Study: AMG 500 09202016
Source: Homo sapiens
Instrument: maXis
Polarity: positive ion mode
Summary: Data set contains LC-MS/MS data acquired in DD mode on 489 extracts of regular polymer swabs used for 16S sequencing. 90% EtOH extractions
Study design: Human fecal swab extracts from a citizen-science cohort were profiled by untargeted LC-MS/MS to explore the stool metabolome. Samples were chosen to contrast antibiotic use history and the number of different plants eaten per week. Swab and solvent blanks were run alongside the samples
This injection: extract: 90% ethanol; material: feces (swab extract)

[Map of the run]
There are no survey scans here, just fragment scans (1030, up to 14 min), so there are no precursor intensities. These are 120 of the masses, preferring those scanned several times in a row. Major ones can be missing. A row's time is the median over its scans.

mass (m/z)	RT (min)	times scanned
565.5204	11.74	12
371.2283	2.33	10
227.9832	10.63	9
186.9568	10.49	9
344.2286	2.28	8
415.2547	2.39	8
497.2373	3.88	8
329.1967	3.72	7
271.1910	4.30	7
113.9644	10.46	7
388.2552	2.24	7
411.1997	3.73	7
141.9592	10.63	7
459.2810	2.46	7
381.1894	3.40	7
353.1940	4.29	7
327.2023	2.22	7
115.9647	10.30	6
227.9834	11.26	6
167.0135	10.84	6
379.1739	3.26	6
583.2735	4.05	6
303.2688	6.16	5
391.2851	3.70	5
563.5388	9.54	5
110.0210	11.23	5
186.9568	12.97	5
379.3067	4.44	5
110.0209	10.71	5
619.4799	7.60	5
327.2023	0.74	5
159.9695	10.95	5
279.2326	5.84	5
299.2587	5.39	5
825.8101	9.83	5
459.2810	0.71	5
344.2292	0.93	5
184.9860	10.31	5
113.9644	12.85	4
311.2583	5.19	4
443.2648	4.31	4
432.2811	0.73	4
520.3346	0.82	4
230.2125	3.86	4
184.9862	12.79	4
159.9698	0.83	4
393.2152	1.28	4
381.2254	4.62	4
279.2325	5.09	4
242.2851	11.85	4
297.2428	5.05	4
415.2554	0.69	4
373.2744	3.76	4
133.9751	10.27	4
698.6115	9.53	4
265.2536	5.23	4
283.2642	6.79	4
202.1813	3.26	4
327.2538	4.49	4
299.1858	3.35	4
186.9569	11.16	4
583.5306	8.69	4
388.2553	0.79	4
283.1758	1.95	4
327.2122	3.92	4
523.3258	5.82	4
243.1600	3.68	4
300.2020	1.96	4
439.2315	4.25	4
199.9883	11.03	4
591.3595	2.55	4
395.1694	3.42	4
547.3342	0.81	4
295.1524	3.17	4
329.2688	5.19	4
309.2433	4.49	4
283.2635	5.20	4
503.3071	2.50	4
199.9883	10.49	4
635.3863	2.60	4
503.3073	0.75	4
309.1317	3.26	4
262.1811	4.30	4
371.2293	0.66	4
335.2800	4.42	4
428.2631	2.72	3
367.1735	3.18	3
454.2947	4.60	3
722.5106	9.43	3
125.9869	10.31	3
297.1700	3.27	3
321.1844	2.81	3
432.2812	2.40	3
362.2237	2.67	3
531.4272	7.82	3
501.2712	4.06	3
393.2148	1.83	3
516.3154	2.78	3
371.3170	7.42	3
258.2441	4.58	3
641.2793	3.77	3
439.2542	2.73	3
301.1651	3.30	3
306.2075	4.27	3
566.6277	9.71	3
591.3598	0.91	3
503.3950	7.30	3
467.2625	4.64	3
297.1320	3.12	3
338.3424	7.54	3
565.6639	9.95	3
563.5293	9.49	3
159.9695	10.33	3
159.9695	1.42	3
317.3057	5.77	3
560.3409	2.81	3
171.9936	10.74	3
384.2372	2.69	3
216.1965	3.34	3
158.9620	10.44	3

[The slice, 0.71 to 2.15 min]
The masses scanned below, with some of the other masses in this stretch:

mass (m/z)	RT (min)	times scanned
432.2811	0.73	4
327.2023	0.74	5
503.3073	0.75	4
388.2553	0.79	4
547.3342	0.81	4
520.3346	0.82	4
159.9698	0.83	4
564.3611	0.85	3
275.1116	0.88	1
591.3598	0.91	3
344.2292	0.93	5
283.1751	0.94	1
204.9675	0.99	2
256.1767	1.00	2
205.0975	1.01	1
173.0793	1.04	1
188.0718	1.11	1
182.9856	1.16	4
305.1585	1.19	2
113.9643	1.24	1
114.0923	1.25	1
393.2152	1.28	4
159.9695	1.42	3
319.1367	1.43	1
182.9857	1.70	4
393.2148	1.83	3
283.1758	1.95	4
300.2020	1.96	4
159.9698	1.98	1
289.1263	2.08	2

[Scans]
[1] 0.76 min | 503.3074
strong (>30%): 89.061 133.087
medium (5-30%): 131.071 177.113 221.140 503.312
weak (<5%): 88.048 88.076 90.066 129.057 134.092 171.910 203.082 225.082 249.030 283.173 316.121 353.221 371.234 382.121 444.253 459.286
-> Best structure, with high confidence: undecaethylene glycol, OCCOCCOCCOCCOCCOCCOCCOCCOCCOCCOCCO (C22H46O12, [M+H]+). (p = 0.94). Likely class: Organooxygen compounds.
Chance of each structure for C22H46O12 [M+H]+:
  undecaethylene glycol, OCCOCCOCCOCCOCCOCCOCCOCCOCCOCCOCCO, p=94%
  other, p=6%
Peak assignments:
  503.312 C22H47O12+ precursor
  221.140 C10H21O5+ (piece *CCOCCOCCOCCOCCO)
  177.113 C8H17O4+ (piece *CCOCCOCCOCCO)
  133.087 C6H13O3+ (piece *CCOCCOCCO)
  131.071 C6H11O3+
  89.061 C4H9O2+ (piece *CCOCCO)

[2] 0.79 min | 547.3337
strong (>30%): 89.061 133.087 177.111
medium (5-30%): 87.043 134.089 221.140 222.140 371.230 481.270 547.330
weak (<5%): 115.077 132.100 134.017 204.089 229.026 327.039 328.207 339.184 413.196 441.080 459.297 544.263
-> [M+H]+ of C24H50O13, probably dodecaethylene glycol, OCCOCCOCCOCCOCCOCCOCCOCCOCCOCCOCCOCCO. (p = 0.83). Likely class: Organooxygen compounds.
Chance of each structure for C24H50O13 [M+H]+:
  dodecaethylene glycol, OCCOCCOCCOCCOCCOCCOCCOCCOCCOCCOCCOCCO, p=83%
  OCCOCCOCCOCCOCCOCCCCOCCOCCOCCOCCOCCOO, p=6%
  other, p=11%
Peak assignments:
  547.330 C24H51O13+ precursor
  371.230 C16H35O9+ (piece *OCCOCCOCCOCCOCCOCCOCCOCCO)
  221.140 C10H21O5+ (piece *CCOCCOCCOCCOCCO)
  133.087 C6H13O3+ (piece *CCOCCOCCO)
  89.061 C4H9O2+ (piece *CCOCCO)

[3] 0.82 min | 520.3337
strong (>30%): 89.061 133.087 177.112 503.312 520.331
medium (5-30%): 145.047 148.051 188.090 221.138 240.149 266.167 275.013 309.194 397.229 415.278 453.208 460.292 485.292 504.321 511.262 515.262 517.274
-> Elutes with scan 1, and the two masses fit one molecule, C22H46O12, as [M+H]+ there and [M+NH4]+ here. So this ion is probably C22H50NO12+.

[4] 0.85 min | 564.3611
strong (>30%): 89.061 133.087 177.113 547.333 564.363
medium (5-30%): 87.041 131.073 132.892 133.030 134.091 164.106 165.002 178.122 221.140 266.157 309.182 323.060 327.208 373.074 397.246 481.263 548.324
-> Appears at about the same time as scan 2, and the two masses fit one molecule, C24H50O13, as [M+H]+ there and [M+NH4]+ here. [M+NH4]+ of C24H50O13, probably dodecaethylene glycol, OCCOCCOCCOCCOCCOCCOCCOCCOCCOCCOCCOCCO. (p = 0.89). Likely class: Organooxygen compounds.
Chance of each structure for C24H50O13 [M+NH4]+:
  dodecaethylene glycol, OCCOCCOCCOCCOCCOCCOCCOCCOCCOCCOCCOCCO, p=89%
  other, p=11%
Peak assignments:
  564.363 C24H54NO13+ precursor
  547.333 C24H51O13+
  221.140 C10H21O5+ (piece *CCOCCOCCOCCOCCO)
  177.113 C8H17O4+ (piece *CCOCCOCCOCCO)
  133.087 C6H13O3+ (piece *CCOCCOCCO)
  133.030 C8H5O2+
  89.061 C4H9O2+ (piece *CCOCCO)

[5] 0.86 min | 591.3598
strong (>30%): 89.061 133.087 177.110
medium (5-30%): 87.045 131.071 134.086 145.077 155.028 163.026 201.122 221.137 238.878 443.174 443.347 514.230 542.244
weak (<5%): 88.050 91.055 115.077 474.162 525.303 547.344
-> [M+H]+ of C26H54O14, probably HO-PEG13-OH, OCCOCCOCCOCCOCCOCCOCCOCCOCCOCCOCCOCCOCCO. (p = 0.85). Likely class: Organooxygen compounds.
Chance of each structure for C26H54O14 [M+H]+:
  HO-PEG13-OH, OCCOCCOCCOCCOCCOCCOCCOCCOCCOCCOCCOCCOCCO, p=85%
  other, p=15%
Peak assignments:
  133.087 C6H13O3+ (piece *CCOCCOCCO)
  131.071 C6H11O3+
  91.055 C7H7+
  89.061 C4H9O2+ (piece *CCOCCO)

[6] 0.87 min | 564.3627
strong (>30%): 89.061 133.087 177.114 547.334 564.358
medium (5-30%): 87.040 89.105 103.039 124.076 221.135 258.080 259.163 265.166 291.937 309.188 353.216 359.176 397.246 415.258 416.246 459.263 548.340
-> Comes out with scan 2, and the two masses fit one molecule, C24H50O13, as [M+H]+ there and [M+NH4]+ here. [M+NH4]+ of C24H50O13; best candidate, uncertain: dodecaethylene glycol, OCCOCCOCCOCCOCCOCCOCCOCCOCCOCCOCCOCCO. A better scan would help confirm this. (p = 0.67).
Chance of each structure for C24H50O13 [M+NH4]+:
  dodecaethylene glycol, OCCOCCOCCOCCOCCOCCOCCOCCOCCOCCOCCOCCO, p=67%
  other, p=33%
Peak assignments:
  564.358 C24H54NO13+ precursor
  547.334 C24H51O13+
  415.258 C21H37NO7+•
  265.166 C12H25O6+
  177.114 C8H17O4+
  133.087 C6H13O3+
  103.039 C4H7O3+
  89.061 C4H9O2+

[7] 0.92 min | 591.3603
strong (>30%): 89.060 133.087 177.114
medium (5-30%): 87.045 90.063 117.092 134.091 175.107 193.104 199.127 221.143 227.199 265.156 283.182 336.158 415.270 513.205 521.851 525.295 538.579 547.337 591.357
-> [M+H]+ of C26H54O14, probably HO-PEG13-OH, OCCOCCOCCOCCOCCOCCOCCOCCOCCOCCOCCOCCOCCO. (p = 0.85). Likely class: Organooxygen compounds.
Chance of each structure for C26H54O14 [M+H]+:
  HO-PEG13-OH, OCCOCCOCCOCCOCCOCCOCCOCCOCCOCCOCCOCCOCCO, p=85%
  other, p=15%
Peak assignments:
  591.357 C26H55O14+ precursor
  547.337 C24H51O13+
  525.295 C24H45O12+
  177.114 C8H17O4+ (piece *CCOCCOCCOCCO)
  133.087 C6H13O3+ (piece *CCOCCOCCO)
  117.092 C6H13O2+
  89.060 C4H9O2+ (piece *CCOCCO)
  87.045 C4H7O2+

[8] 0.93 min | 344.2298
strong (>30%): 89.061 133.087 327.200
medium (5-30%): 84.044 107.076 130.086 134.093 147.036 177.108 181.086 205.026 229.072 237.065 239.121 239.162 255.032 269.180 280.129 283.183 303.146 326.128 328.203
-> Tentative composition C14H34NO8+. Some main peaks are unassigned, so the spectrum may be mixed.

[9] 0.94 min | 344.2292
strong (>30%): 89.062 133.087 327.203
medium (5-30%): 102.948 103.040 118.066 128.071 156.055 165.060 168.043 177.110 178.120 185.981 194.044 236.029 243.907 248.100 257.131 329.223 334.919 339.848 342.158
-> Tentative composition C14H34NO8+. A better scan would help confirm this. Some main peaks are unassigned, so the spectrum may be mixed.

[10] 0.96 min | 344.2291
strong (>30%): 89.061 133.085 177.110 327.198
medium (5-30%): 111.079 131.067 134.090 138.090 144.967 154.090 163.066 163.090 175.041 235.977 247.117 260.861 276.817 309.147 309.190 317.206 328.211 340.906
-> Tentative composition C14H34NO8+. A better scan would help confirm this.

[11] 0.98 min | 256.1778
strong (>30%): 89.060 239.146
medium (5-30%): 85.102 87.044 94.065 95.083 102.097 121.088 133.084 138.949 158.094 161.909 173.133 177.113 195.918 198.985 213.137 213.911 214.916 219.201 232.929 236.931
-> Fragments with one fitting formula: 173.133 C13H17+, 94.065 C6H8N+, 85.102 C6H13+.

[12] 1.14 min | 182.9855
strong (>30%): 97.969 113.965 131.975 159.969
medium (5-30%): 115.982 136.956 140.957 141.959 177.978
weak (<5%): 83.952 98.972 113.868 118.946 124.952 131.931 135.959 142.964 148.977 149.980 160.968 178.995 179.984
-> Likely inorganic or metal-containing ion. (p = 0.80)

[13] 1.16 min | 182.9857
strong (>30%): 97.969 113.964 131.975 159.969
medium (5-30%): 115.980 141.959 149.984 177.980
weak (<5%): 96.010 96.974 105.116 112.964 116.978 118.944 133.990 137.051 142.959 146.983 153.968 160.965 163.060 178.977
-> Likely inorganic or metal-containing ion. (p = 0.80)

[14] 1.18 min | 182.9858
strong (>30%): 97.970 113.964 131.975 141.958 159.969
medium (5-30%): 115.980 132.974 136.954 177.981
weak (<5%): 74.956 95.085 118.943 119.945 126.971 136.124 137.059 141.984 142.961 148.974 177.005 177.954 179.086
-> Likely inorganic or metal-containing ion. (p = 0.80)

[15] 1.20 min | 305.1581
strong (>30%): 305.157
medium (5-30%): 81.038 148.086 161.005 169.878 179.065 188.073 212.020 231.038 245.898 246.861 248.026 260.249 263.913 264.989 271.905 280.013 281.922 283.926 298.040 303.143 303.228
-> Tentative composition C12H26NaO7+. This ion alone may not settle the call.

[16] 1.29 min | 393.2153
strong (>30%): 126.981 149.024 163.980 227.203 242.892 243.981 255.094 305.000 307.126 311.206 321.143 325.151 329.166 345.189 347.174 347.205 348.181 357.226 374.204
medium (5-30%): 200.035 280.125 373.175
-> Neutral losses: C2H6O to 347.174.

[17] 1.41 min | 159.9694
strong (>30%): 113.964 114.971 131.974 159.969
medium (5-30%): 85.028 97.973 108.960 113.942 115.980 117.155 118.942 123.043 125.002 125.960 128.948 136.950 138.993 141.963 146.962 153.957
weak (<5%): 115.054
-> Likely inorganic or metal-containing ion. (p = 0.80)

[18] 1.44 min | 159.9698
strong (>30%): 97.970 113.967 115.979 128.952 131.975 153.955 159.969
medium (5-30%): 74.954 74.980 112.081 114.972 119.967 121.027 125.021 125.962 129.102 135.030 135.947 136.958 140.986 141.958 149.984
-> Likely inorganic or metal-containing ion. (p = 0.80)

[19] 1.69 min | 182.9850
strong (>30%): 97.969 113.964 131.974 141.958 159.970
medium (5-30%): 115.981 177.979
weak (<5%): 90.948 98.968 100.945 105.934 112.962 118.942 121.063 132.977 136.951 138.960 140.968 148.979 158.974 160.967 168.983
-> Likely inorganic or metal-containing ion. (p = 0.80)

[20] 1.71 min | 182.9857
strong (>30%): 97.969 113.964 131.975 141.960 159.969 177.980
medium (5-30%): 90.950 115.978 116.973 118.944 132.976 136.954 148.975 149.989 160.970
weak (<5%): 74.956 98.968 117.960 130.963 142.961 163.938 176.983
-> Likely inorganic or metal-containing ion. (p = 0.80)

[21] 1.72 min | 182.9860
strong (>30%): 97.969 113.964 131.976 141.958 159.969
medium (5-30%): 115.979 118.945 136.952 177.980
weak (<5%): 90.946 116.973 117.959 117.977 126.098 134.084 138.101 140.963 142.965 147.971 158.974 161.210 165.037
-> Likely inorganic or metal-containing ion. (p = 0.80)

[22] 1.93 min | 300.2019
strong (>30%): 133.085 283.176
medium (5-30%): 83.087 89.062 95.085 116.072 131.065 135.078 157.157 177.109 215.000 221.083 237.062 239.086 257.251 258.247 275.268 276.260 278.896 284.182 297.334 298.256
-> Composition C12H30NO7+; not identified further. This ion alone may not settle the call.

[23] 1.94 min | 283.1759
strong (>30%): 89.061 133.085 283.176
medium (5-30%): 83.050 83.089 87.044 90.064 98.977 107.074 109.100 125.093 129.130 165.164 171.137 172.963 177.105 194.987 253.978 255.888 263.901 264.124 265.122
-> Tentative composition C12H27O7+.

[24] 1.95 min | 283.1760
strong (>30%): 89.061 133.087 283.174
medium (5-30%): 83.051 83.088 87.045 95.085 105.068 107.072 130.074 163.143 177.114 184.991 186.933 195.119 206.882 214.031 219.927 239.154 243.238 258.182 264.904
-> [M+H]+ of C12H26O7; best candidate, uncertain: Hexaethylene glycol, OCCOCCOCCOCCOCCOCCO. (p = 0.56). Likely class: Organooxygen compounds.
Chance of each structure for C12H26O7 [M+H]+:
  Hexaethylene glycol, OCCOCCOCCOCCOCCOCCO, p=56%
  CC(OCCOCCO)OC(C)OCCOCCO, p=3%
  other, p=41%
Peak assignments:
  283.174 C12H27O7+ precursor
  133.087 C6H13O3+
  89.061 C4H9O2+
  87.045 C4H7O2+

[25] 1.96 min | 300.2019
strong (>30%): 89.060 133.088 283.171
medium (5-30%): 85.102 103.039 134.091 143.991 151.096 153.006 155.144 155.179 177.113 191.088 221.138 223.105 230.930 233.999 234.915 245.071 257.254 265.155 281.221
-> Comes out with scan 24, and together they fit one molecule, C12H26O7, as [M+H]+ there and [M+NH4]+ here. That would make the ion C12H30NO7+.

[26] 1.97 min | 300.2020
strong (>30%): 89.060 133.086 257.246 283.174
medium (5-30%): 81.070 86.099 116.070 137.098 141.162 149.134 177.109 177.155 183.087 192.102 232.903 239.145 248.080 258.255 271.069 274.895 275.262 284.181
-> Elutes with scan 24, and together they fit one molecule, C12H26O7, as [M+H]+ there and [M+NH4]+ here. [M+NH4]+ of C12H26O7; best candidate, uncertain: Hexaethylene glycol, OCCOCCOCCOCCOCCOCCO. A better scan would help confirm this. (p = 0.51).
Chance of each structure for C12H26O7 [M+NH4]+:
  Hexaethylene glycol, OCCOCCOCCOCCOCCOCCO, p=51%
  other, p=49%
Peak assignments:
  283.174 C12H27O7+
  183.087 C6H15O6+
  133.086 C6H13O3+
  89.060 C4H9O2+
  81.070 C6H9+

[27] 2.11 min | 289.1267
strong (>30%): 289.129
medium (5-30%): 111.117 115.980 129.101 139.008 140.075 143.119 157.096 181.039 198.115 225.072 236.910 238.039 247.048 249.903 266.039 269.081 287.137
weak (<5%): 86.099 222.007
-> Fragments with one fitting formula: 143.119 C7H15N2O+, 111.117 C8H15+.

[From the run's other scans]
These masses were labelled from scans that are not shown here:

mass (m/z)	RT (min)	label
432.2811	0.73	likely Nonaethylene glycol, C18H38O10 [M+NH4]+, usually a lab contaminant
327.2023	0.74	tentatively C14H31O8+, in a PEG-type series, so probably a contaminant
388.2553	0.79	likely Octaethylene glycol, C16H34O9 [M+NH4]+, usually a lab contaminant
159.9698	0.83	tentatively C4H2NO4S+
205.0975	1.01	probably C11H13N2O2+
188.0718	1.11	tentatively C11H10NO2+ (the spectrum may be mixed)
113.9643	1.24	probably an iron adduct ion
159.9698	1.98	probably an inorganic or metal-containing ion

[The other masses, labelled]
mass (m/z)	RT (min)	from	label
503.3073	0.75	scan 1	undecaethylene glycol, C22H46O12 [M+H]+, usually a lab contaminant
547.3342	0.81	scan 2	likely dodecaethylene glycol, C24H50O13 [M+H]+, usually a lab contaminant
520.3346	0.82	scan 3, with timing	probably [M+NH4]+ of the molecule that gives 503.3073 (undecaethylene glycol), usually a lab contaminant
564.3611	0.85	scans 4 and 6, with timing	probably [M+NH4]+ of the molecule that gives 547.3342 (likely dodecaethylene glycol), usually a lab contaminant
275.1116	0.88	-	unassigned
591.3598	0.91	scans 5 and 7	likely HO-PEG13-OH, C26H54O14 [M+H]+, usually a lab contaminant
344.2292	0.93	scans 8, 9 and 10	tentatively C14H34NO8+ (the spectrum may be mixed)
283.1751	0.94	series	likely an ethoxylated polymer, one of a series 44.026 Da apart in neutral mass
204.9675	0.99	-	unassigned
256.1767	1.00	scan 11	unassigned
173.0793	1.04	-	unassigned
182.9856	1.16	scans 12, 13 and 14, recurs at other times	probably an inorganic or metal-containing ion (perhaps background, or a peak's tail)
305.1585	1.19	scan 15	tentatively C12H26NaO7+
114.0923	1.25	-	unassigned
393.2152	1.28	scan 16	unassigned
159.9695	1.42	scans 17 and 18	probably an inorganic or metal-containing ion
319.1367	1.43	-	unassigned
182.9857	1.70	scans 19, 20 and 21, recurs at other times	probably an inorganic or metal-containing ion (perhaps background, or a peak's tail)
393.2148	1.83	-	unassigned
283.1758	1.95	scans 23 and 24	tentatively Hexaethylene glycol, C12H26O7 [M+H]+, usually a lab contaminant
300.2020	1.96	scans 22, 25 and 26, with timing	probably [M+NH4]+ of the molecule that gives 283.1758 (tentatively Hexaethylene glycol), usually a lab contaminant
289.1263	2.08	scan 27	unassigned

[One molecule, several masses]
- At 0.75 min, 2 masses probably come from one molecule, undecaethylene glycol (C22H46O12), usually a lab contaminant: 503.3073 [M+H]+ and 520.3346 [M+NH4]+.
- At 0.81 min, 2 masses probably come from one molecule, likely dodecaethylene glycol (C24H50O13), usually a lab contaminant: 547.3342 [M+H]+ and 564.3611 [M+NH4]+.
- At 1.95 min, 2 masses probably come from one molecule, tentatively Hexaethylene glycol (C12H26O7), usually a lab contaminant: 283.1758 [M+H]+ and 300.2020 [M+NH4]+.